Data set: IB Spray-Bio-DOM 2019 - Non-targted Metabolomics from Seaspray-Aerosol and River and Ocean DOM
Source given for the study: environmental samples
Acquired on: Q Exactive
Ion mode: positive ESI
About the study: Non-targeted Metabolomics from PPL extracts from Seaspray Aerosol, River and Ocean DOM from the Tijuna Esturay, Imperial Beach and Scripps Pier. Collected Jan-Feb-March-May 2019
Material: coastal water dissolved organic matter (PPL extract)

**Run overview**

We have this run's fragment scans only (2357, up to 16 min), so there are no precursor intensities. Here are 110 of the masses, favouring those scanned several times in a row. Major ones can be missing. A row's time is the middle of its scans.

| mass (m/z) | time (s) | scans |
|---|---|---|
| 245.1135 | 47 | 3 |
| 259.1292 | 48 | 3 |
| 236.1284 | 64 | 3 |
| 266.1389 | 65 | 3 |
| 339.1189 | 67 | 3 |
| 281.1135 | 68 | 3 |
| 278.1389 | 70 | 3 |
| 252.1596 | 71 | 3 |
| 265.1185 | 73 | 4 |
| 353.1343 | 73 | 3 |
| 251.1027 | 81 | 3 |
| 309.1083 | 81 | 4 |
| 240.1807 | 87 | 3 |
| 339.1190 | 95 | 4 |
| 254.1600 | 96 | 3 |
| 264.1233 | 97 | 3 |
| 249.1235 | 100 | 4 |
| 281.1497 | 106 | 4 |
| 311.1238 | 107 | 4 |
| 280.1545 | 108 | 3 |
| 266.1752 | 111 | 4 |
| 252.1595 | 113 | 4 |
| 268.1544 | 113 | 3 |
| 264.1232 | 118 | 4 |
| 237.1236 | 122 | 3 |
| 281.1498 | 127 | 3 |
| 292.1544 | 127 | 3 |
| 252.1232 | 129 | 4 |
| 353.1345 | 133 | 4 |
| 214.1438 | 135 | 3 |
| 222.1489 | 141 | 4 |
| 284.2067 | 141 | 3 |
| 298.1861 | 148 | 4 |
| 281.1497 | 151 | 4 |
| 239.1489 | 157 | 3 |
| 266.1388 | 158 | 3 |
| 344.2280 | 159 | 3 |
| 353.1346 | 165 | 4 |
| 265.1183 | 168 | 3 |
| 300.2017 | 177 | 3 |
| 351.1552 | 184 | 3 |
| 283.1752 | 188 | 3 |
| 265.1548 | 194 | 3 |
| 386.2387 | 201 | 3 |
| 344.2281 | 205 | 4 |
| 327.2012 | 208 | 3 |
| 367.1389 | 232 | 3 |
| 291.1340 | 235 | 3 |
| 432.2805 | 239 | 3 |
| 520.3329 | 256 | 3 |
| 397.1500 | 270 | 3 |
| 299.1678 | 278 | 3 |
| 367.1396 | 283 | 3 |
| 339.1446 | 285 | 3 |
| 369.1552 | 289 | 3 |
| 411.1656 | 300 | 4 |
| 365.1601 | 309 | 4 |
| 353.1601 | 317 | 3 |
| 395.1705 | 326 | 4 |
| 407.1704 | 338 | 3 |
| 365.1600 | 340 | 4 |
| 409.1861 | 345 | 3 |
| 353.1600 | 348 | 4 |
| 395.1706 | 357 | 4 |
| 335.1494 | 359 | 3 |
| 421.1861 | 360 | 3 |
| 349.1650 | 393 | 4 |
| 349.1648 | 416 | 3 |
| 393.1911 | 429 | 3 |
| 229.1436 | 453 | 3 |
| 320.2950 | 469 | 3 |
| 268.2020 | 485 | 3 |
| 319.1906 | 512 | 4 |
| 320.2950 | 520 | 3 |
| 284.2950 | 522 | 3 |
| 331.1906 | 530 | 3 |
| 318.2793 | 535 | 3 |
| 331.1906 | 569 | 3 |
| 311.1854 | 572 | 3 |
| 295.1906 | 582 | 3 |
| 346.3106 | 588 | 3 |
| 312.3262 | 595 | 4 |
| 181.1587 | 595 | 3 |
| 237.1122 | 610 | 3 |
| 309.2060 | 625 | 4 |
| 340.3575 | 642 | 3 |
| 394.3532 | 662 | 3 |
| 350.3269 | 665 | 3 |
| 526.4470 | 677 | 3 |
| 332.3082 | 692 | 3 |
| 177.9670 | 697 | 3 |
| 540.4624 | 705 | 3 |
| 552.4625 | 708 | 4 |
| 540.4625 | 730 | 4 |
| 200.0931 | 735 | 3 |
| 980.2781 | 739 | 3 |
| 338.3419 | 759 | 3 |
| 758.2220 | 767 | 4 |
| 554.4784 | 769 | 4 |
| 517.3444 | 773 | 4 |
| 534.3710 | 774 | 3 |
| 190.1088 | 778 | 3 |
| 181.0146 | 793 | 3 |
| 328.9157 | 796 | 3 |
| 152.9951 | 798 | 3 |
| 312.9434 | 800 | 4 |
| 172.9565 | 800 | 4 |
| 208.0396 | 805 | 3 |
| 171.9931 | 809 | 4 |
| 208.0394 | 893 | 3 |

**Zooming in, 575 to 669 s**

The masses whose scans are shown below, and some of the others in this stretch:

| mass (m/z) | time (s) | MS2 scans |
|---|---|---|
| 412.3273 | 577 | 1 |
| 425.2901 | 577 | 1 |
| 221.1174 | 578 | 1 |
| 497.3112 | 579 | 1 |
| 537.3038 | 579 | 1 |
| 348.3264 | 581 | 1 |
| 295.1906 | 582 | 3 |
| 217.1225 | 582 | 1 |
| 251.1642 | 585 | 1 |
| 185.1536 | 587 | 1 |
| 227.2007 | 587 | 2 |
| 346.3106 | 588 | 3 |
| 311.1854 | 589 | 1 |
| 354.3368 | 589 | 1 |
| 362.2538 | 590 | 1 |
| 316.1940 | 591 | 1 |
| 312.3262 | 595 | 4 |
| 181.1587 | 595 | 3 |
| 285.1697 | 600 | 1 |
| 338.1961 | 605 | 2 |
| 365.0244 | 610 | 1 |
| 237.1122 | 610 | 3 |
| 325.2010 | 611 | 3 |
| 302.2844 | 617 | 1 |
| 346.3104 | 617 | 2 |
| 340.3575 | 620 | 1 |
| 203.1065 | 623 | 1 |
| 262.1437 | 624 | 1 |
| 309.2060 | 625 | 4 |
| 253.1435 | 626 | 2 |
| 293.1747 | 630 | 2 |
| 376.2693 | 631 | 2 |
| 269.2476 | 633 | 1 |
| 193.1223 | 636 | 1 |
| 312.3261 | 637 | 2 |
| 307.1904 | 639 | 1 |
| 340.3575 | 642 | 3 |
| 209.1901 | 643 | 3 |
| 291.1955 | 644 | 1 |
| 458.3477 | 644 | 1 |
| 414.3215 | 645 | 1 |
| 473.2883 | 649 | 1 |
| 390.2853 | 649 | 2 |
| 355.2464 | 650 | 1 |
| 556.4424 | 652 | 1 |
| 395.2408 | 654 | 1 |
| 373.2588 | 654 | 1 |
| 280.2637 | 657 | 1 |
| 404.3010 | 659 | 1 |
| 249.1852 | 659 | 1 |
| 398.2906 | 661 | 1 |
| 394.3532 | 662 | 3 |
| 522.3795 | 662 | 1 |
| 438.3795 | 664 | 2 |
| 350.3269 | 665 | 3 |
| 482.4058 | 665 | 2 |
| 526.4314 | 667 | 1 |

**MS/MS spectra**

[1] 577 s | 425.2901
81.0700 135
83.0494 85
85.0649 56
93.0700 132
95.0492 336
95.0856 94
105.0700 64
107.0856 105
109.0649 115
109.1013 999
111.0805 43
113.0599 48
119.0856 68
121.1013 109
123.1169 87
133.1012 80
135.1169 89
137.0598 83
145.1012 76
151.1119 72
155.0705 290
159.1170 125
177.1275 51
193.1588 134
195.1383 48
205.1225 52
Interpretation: C24H41O6+; most likely C24H40O6 as [M+H]+. No structure assigned.
Peaks:
81.0700: C6H9+
83.0494: C5H7O+
85.0649: C5H9O+
93.0700: C7H9+
95.0492: C6H7O+
95.0856: C7H11+
105.0700: C8H9+
107.0856: C8H11+
109.0649: C7H9O+
109.1013: C8H13+
111.0805: C7H11O+
113.0599: C6H9O2+
119.0856: C9H11+
121.1013: C9H13+
123.1169: C9H15+
133.1012: C10H13+
135.1169: C10H15+
137.0598: C8H9O2+
145.1012: C11H13+
151.1119: C10H15O+
155.0705: C8H11O3+
159.1170: C12H15+
177.1275: C12H17O+
193.1588: C13H21O+
195.1383: C12H19O2+
205.1225: C13H17O2+

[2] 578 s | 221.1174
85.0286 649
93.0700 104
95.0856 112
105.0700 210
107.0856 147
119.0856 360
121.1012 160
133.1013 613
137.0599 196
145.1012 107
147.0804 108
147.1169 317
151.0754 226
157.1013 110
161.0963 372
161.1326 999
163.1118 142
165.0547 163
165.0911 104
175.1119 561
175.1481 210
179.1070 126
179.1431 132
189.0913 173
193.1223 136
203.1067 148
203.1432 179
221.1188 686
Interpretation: Composition C13H17O3+; not identified further.
Peaks:
85.0286: C4H5O2+
93.0700: C7H9+
95.0856: C7H11+
105.0700: C8H9+
107.0856: C8H11+
119.0856: C9H11+
121.1012: C9H13+
133.1013: C10H13+ loss of C3H4O3
137.0599: C8H9O2+ loss of C5H8O
145.1012: C11H13+ loss of C2H4O3
147.0804: C10H11O+ loss of C3H6O2
147.1169: C11H15+ loss of C2H2O3
151.0754: C9H11O2+ loss of C4H6O
157.1013: C12H13+ loss of CH2O2 + H2O
161.0963: C11H13O+ loss of C2H4O2
163.1118: C11H15O+ loss of C2H2O2
165.0547: C9H9O3+ loss of C4H8
165.0911: C10H13O2+ loss of C3H4O
175.1119: C12H15O+ loss of CH2O2
179.1070: C11H15O2+ loss of C2H2O
189.0913: C12H13O2+ loss of CH4O
193.1223: C12H17O2+ loss of CO
203.1067: C13H15O2+ loss of H2O
221.1188: C13H17O3+ precursor

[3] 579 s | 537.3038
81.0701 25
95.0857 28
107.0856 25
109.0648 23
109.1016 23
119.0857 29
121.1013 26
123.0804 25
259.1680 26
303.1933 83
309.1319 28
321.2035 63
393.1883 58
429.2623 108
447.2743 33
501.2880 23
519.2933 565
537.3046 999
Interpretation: C27H46NaO9+; most likely C27H46O9 as [M+Na]+. No structure assigned.
Peaks:
81.0701: C6H9+
95.0857: C7H11+
107.0856: C8H11+
109.0648: C7H9O+
109.1016: C8H13+
119.0857: C9H11+
121.1013: C9H13+
123.0804: C8H11O+
259.1680: C15H24NaO2+
303.1933: C17H28NaO3+
309.1319: C14H22NaO6+
321.2035: C17H30NaO4+
393.1883: C19H30NaO7+
429.2623: C24H38NaO5+
447.2743: C26H39O6+
519.2933: C27H44NaO8+ loss of H2O
537.3046: C27H46NaO9+ precursor

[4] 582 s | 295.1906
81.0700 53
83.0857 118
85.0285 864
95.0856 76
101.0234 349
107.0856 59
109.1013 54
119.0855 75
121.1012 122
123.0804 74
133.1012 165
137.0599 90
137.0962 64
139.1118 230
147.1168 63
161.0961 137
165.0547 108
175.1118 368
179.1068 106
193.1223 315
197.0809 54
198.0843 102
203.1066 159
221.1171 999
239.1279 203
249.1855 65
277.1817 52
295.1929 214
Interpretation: C17H27O4+; most likely C17H26O4 as [M+H]+. No structure assigned.
Peaks:
81.0700: C6H9+
83.0857: C6H11+
85.0285: C4H5O2+
95.0856: C7H11+
101.0234: C4H5O3+
107.0856: C8H11+
109.1013: C8H13+
119.0855: C9H11+
121.1012: C9H13+
123.0804: C8H11O+
133.1012: C10H13+
137.0599: C8H9O2+
137.0962: C9H13O+
139.1118: C9H15O+
147.1168: C11H15+
161.0961: C11H13O+
165.0547: C9H9O3+
175.1118: C12H15O+
179.1068: C11H15O2+
193.1223: C12H17O2+
197.0809: C10H13O4+ loss of C7H14
221.1171: C13H17O3+ loss of C4H10O
239.1279: C13H19O4+ loss of C4H8
249.1855: C16H25O2+ loss of CH2O2
295.1929: C17H27O4+ precursor

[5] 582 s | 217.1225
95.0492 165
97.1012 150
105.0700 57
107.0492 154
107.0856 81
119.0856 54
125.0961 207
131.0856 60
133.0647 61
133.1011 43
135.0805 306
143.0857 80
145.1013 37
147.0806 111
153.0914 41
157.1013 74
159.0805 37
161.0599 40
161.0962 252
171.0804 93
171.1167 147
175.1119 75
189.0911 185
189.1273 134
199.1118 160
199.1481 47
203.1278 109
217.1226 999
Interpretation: Composition C14H17O2+; not identified further.
Peaks:
95.0492: C6H7O+
97.1012: C7H13+
105.0700: C8H9+
107.0492: C7H7O+
107.0856: C8H11+
119.0856: C9H11+ loss of C5H6O2
125.0961: C8H13O+ loss of C6H4O
131.0856: C10H11+ loss of C4H6O2
133.0647: C9H9O+ loss of C5H8O
133.1011: C10H13+ loss of C4H4O2
135.0805: C9H11O+ loss of C5H6O
143.0857: C11H11+ loss of C3H6O2
145.1013: C11H13+ loss of C3H4O2
147.0806: C10H11O+ loss of C4H6O
153.0914: C9H13O2+ loss of C5H4
157.1013: C12H13+ loss of C2H4O2
159.0805: C11H11O+ loss of C3H6O
161.0599: C10H9O2+ loss of C4H8
161.0962: C11H13O+ loss of C3H4O
171.0804: C12H11O+ loss of C2H6O
171.1167: C13H15+ loss of CH2O2
175.1119: C12H15O+ loss of C2H2O
189.0911: C12H13O2+ loss of C2H4
189.1273: C13H17O+ loss of CO
199.1118: C14H15O+ loss of H2O
217.1226: C14H17O2+ precursor

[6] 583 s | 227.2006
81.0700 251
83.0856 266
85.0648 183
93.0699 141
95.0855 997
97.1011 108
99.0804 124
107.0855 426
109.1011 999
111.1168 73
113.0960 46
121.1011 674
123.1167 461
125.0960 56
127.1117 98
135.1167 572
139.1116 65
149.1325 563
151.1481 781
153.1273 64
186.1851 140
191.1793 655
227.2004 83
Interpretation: Composition C14H27O2+; not identified further.
Peaks:
81.0700: C6H9+
83.0856: C6H11+
85.0648: C5H9O+
93.0699: C7H9+
95.0855: C7H11+
97.1011: C7H13+
99.0804: C6H11O+
107.0855: C8H11+
109.1011: C8H13+
111.1168: C8H15+
113.0960: C7H13O+
121.1011: C9H13+
123.1167: C9H15+
125.0960: C8H13O+
127.1117: C8H15O+
139.1116: C9H15O+ loss of C5H12O
149.1325: C11H17+
151.1481: C11H19+ loss of C3H8O2
153.1273: C10H17O+ loss of C4H10O
191.1793: C14H23+ loss of 2 H2O
227.2004: C14H27O2+ precursor

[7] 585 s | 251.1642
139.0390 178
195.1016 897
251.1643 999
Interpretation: Composition C15H23O3+; not identified further. Class: Benzene and substituted derivatives.
Peaks:
139.0390: C7H7O3+
195.1016: C11H15O3+ loss of C4H8
251.1643: C15H23O3+ precursor

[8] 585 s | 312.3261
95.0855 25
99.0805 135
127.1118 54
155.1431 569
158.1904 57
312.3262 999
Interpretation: Composition C20H42NO+; not identified further.
Peaks:
95.0855: C7H11+
99.0805: C6H11O+
127.1118: C8H15O+
155.1431: C10H19O+
158.1904: C10H24N+
312.3262: C20H42NO+ precursor

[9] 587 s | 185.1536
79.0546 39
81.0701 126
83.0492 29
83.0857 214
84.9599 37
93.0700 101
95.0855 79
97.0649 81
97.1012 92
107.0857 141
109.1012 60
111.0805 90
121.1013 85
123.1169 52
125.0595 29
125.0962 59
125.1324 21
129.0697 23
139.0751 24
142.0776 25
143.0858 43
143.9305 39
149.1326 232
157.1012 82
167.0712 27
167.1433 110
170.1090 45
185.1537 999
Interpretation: C11H21O2+; most likely C11H20O2 as [M+H]+. No structure assigned.
Peaks:
79.0546: C6H7+
81.0701: C6H9+
83.0492: C5H7O+
83.0857: C6H11+
93.0700: C7H9+
95.0855: C7H11+ loss of C4H10O2
97.0649: C6H9O+ loss of C5H12O
97.1012: C7H13+ loss of C4H8O2
107.0857: C8H11+
109.1012: C8H13+ loss of C3H8O2
111.0805: C7H11O+ loss of C4H10O
121.1013: C9H13+
123.1169: C9H15+ loss of C2H6O2
125.0962: C8H13O+ loss of C3H8O
125.1324: C9H17+ loss of C2H4O2
149.1326: C11H17+ loss of 2 H2O
167.1433: C11H19O+ loss of H2O
185.1537: C11H21O2+ precursor

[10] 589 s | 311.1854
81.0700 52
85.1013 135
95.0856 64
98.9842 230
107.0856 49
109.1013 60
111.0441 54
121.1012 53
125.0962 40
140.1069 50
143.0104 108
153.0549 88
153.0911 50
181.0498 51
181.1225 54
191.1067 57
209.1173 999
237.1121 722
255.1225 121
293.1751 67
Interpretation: Ion formula probably C17H27O5+.
Peaks:
81.0700: C6H9+
85.1013: C6H13+
95.0856: C7H11+
107.0856: C8H11+
109.1013: C8H13+
111.0441: C6H7O2+
121.1012: C9H13+
125.0962: C8H13O+
153.0549: C8H9O3+
153.0911: C9H13O2+
181.0498: C9H9O4+
181.1225: C11H17O2+
191.1067: C12H15O2+
209.1173: C12H17O3+
237.1121: C13H17O4+ loss of C4H10O
255.1225: C13H19O5+ loss of C4H8
293.1751: C17H25O4+ loss of H2O

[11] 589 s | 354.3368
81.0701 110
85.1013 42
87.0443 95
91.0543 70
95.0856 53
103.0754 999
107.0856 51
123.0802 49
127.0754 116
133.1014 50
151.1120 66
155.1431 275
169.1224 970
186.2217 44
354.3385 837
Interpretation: Composition C22H44NO2+; not identified further.
Peaks:
81.0701: C6H9+
85.1013: C6H13+
87.0443: C4H7O2+
91.0543: C7H7+
95.0856: C7H11+
103.0754: C5H11O2+
107.0856: C8H11+
123.0802: C8H11O+
127.0754: C7H11O2+
133.1014: C10H13+
151.1120: C10H15O+
155.1431: C10H19O+
169.1224: C10H17O2+
186.2217: C12H28N+
354.3385: C22H44NO2+ precursor

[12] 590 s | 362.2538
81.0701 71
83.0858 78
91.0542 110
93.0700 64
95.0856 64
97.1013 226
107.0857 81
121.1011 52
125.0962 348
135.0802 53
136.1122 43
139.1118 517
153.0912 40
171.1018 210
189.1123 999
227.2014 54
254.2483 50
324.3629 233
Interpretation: C18H36NO6+; most likely C18H32O6 as [M+NH4]+. No structure assigned. Class: Fatty Acyls.
Peaks:
81.0701: C6H9+
83.0858: C6H11+
91.0542: C7H7+
93.0700: C7H9+
95.0856: C7H11+
97.1013: C7H13+
107.0857: C8H11+
121.1011: C9H13+
125.0962: C8H13O+
135.0802: C9H11O+
139.1118: C9H15O+
153.0912: C9H13O2+
171.1018: C9H15O3+
189.1123: C9H17O4+
227.2014: C14H27O2+
254.2483: C16H32NO+
Chance of each structure for C18H32O6 [M+NH4]+:
10% O=C(O)CCCCCCCCOC(=O)CCCCCCCC(=O)O (in silico)
90% other

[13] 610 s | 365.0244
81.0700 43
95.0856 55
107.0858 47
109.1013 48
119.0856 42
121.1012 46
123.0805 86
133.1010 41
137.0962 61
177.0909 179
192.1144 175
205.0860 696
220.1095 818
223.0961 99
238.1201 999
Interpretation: Low-mass fragments fit 137.0962 C9H13O+, 123.0805 C8H11O+, 95.0856 C7H11+.

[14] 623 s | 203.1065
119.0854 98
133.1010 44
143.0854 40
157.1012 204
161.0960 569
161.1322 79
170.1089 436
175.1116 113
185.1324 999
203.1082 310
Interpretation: Composition C13H15O2+; not identified further.

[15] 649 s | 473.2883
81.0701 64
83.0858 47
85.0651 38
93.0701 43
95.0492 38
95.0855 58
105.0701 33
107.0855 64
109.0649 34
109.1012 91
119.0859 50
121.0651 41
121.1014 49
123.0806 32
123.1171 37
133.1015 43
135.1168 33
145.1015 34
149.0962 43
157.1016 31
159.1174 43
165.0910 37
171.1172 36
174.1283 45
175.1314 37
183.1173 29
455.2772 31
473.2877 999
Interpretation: Ion formula probably C26H42NaO6+. Another ion of the same compound would help confirm this.
Peaks:
81.0701: C6H9+
83.0858: C6H11+
85.0651: C5H9O+
93.0701: C7H9+
95.0492: C6H7O+
95.0855: C7H11+
105.0701: C8H9+
107.0855: C8H11+
109.0649: C7H9O+
109.1012: C8H13+
119.0859: C9H11+
121.0651: C8H9O+
121.1014: C9H13+
123.0806: C8H11O+
123.1171: C9H15+
133.1015: C10H13+
135.1168: C10H15+
145.1015: C11H13+
149.0962: C10H13O+
157.1016: C12H13+
159.1174: C12H15+
165.0910: C10H13O2+
171.1172: C13H15+
183.1173: C14H15+
455.2772: C26H40NaO5+ loss of H2O
473.2877: C26H42NaO6+ precursor

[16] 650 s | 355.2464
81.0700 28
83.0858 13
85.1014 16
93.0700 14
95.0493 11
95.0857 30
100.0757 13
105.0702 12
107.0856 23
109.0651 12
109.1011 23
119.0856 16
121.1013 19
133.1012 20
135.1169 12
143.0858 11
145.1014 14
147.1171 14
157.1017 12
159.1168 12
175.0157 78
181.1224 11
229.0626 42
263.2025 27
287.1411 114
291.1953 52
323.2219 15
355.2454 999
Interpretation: Composition C18H36NaO5+; not identified further. Another ion of the same compound would help confirm this.

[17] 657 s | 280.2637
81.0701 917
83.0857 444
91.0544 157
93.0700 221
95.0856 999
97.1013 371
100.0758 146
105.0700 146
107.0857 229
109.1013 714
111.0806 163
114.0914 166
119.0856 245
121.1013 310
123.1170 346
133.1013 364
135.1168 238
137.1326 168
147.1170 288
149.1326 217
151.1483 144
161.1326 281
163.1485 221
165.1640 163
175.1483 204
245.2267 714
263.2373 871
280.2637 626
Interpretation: Composition C18H34NO+; not identified further. Class: Fatty Acyls.
Peaks:
81.0701: C6H9+
83.0857: C6H11+
91.0544: C7H7+
93.0700: C7H9+
95.0856: C7H11+
97.1013: C7H13+
100.0758: C5H10NO+
105.0700: C8H9+
107.0857: C8H11+
109.1013: C8H13+
111.0806: C7H11O+
114.0914: C6H12NO+
119.0856: C9H11+
121.1013: C9H13+
123.1170: C9H15+
133.1013: C10H13+
135.1168: C10H15+
137.1326: C10H17+
147.1170: C11H15+
149.1326: C11H17+
151.1483: C11H19+
163.1485: C12H19+
165.1640: C12H21+
245.2267: C18H29+ loss of H2O + NH3
263.2373: C18H31O+ loss of NH3
280.2637: C18H34NO+ precursor

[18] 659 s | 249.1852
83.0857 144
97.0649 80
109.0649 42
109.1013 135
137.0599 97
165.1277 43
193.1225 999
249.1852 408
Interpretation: Composition C16H25O2+; not identified further.
Peaks:
83.0857: C6H11+
97.0649: C6H9O+
109.0649: C7H9O+
109.1013: C8H13+
137.0599: C8H9O2+
165.1277: C11H17O+ loss of C5H8O
193.1225: C12H17O2+ loss of C4H8
249.1852: C16H25O2+ precursor

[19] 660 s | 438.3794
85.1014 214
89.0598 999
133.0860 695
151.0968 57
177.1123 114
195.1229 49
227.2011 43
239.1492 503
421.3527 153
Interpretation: C23H52NO6+; most likely C23H48O6 as [M+NH4]+. No structure assigned. Class: Organooxygen compounds.
Peaks:
85.1014: C6H13+
151.0968: C6H15O4+
195.1229: C8H19O5+
227.2011: C14H27O2+
239.1492: C10H23O6+
421.3527: C23H49O6+ loss of NH3

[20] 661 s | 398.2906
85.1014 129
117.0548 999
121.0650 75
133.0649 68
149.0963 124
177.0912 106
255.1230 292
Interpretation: Composition C22H40NO5+; not identified further. Class: Phenol ethers.
Peaks:
85.1014: C6H13+
117.0548: C5H9O3+
121.0650: C8H9O+
133.0649: C9H9O+
149.0963: C10H13O+
177.0912: C11H13O2+
255.1230: C13H19O5+

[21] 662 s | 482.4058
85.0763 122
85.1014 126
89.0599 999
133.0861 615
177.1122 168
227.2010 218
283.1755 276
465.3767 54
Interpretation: C25H56NO7+; most likely C25H52O7 as [M+NH4]+. No structure assigned. Class: Organooxygen compounds.
Peaks:
85.1014: C6H13+
227.2010: C14H27O2+
283.1755: C12H27O7+

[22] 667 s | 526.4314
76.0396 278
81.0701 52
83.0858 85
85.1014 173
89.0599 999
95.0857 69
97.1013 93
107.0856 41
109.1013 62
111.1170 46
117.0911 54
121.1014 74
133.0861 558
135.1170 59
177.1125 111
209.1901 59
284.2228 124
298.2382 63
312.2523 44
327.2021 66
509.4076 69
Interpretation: Composition C27H60NO8+; not identified further. Class: Organooxygen compounds.
Peaks:
81.0701: C6H9+
83.0858: C6H11+
85.1014: C6H13+
95.0857: C7H11+
97.1013: C7H13+
107.0856: C8H11+
109.1013: C8H13+
111.1170: C8H15+
117.0911: C6H13O2+
121.1014: C9H13+
135.1170: C10H15+
209.1901: C14H25O+
284.2228: C16H30NO3+
327.2021: C14H31O8+

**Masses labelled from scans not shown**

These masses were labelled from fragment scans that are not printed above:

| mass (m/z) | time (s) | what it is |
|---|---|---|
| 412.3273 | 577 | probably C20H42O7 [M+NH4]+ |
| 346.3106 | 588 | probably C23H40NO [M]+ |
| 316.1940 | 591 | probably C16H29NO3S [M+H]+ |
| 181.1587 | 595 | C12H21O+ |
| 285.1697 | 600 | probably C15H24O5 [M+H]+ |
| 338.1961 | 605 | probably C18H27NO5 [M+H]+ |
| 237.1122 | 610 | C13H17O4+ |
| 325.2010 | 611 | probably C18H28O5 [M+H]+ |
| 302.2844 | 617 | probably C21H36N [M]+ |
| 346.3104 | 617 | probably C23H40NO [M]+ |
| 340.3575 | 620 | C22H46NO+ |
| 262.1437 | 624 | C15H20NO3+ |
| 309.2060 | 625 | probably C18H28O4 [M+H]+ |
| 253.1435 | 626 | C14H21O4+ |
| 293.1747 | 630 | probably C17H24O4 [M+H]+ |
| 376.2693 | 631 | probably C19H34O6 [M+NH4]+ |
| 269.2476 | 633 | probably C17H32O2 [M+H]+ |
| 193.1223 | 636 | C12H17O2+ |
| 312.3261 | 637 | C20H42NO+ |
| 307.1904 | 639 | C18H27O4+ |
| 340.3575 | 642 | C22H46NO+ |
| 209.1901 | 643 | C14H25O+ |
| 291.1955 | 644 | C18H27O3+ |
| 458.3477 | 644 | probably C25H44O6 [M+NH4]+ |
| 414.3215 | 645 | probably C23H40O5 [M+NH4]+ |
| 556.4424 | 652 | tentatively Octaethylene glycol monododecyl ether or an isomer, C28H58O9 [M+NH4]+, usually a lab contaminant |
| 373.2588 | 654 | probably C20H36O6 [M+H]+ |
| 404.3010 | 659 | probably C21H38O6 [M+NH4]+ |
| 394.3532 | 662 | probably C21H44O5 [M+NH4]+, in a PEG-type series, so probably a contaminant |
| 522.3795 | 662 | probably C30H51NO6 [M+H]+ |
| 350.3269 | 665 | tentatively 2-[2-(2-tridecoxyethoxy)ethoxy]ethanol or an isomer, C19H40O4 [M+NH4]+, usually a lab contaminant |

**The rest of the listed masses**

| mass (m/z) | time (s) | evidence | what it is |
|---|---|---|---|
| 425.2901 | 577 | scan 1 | probably C24H40O6 [M+H]+ |
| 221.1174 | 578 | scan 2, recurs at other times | C13H17O3+ (perhaps background, or a peak's tail) |
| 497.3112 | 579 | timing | probably [M+H-H2O]+ of the molecule that gives 537.3038 (C27H46O9) |
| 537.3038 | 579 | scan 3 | probably C27H46O9 [M+Na]+ |
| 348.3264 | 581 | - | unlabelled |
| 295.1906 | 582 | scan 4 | probably C17H26O4 [M+H]+ |
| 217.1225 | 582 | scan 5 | C14H17O2+ |
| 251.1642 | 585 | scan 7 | C15H23O3+ |
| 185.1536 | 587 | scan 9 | probably C11H20O2 [M+H]+ |
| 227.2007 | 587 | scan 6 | C14H27O2+ |
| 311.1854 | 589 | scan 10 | tentatively C17H27O5+ |
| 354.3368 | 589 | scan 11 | C22H44NO2+ |
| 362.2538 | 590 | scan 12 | probably C18H32O6 [M+NH4]+ |
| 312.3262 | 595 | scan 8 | C20H42NO+ |
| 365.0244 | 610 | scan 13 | unlabelled |
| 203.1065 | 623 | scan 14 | probably C13H15O2+ |
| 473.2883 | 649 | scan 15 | tentatively C26H42NaO6+ |
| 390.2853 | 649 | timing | probably [M+NH4]+ of the molecule that gives 373.2588 (C20H36O6) |
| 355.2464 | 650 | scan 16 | probably C18H36NaO5+ |
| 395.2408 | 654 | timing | probably [M+Na]+ of the molecule that gives 373.2588 (C20H36O6) |
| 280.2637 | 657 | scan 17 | C18H34NO+ |
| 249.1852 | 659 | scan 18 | C16H25O2+ |
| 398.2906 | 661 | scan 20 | C22H40NO5+ |
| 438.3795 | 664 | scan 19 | probably C23H48O6 [M+NH4]+, in a PEG-type series, so probably a contaminant |
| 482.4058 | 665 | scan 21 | probably C25H52O7 [M+NH4]+, in a PEG-type series, so probably a contaminant |
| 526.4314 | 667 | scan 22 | C27H60NO8+, in a PEG-type series, so probably a contaminant |

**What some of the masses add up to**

- At 579 s, 2 masses probably come from one molecule, C27H46O9: 537.3038 [M+Na]+ and 497.3112 [M+H-H2O]+.
- At 654 s, 3 masses probably come from one molecule, C20H36O6: 373.2588 [M+H]+, 395.2408 [M+Na]+ and 390.2853 [M+NH4]+.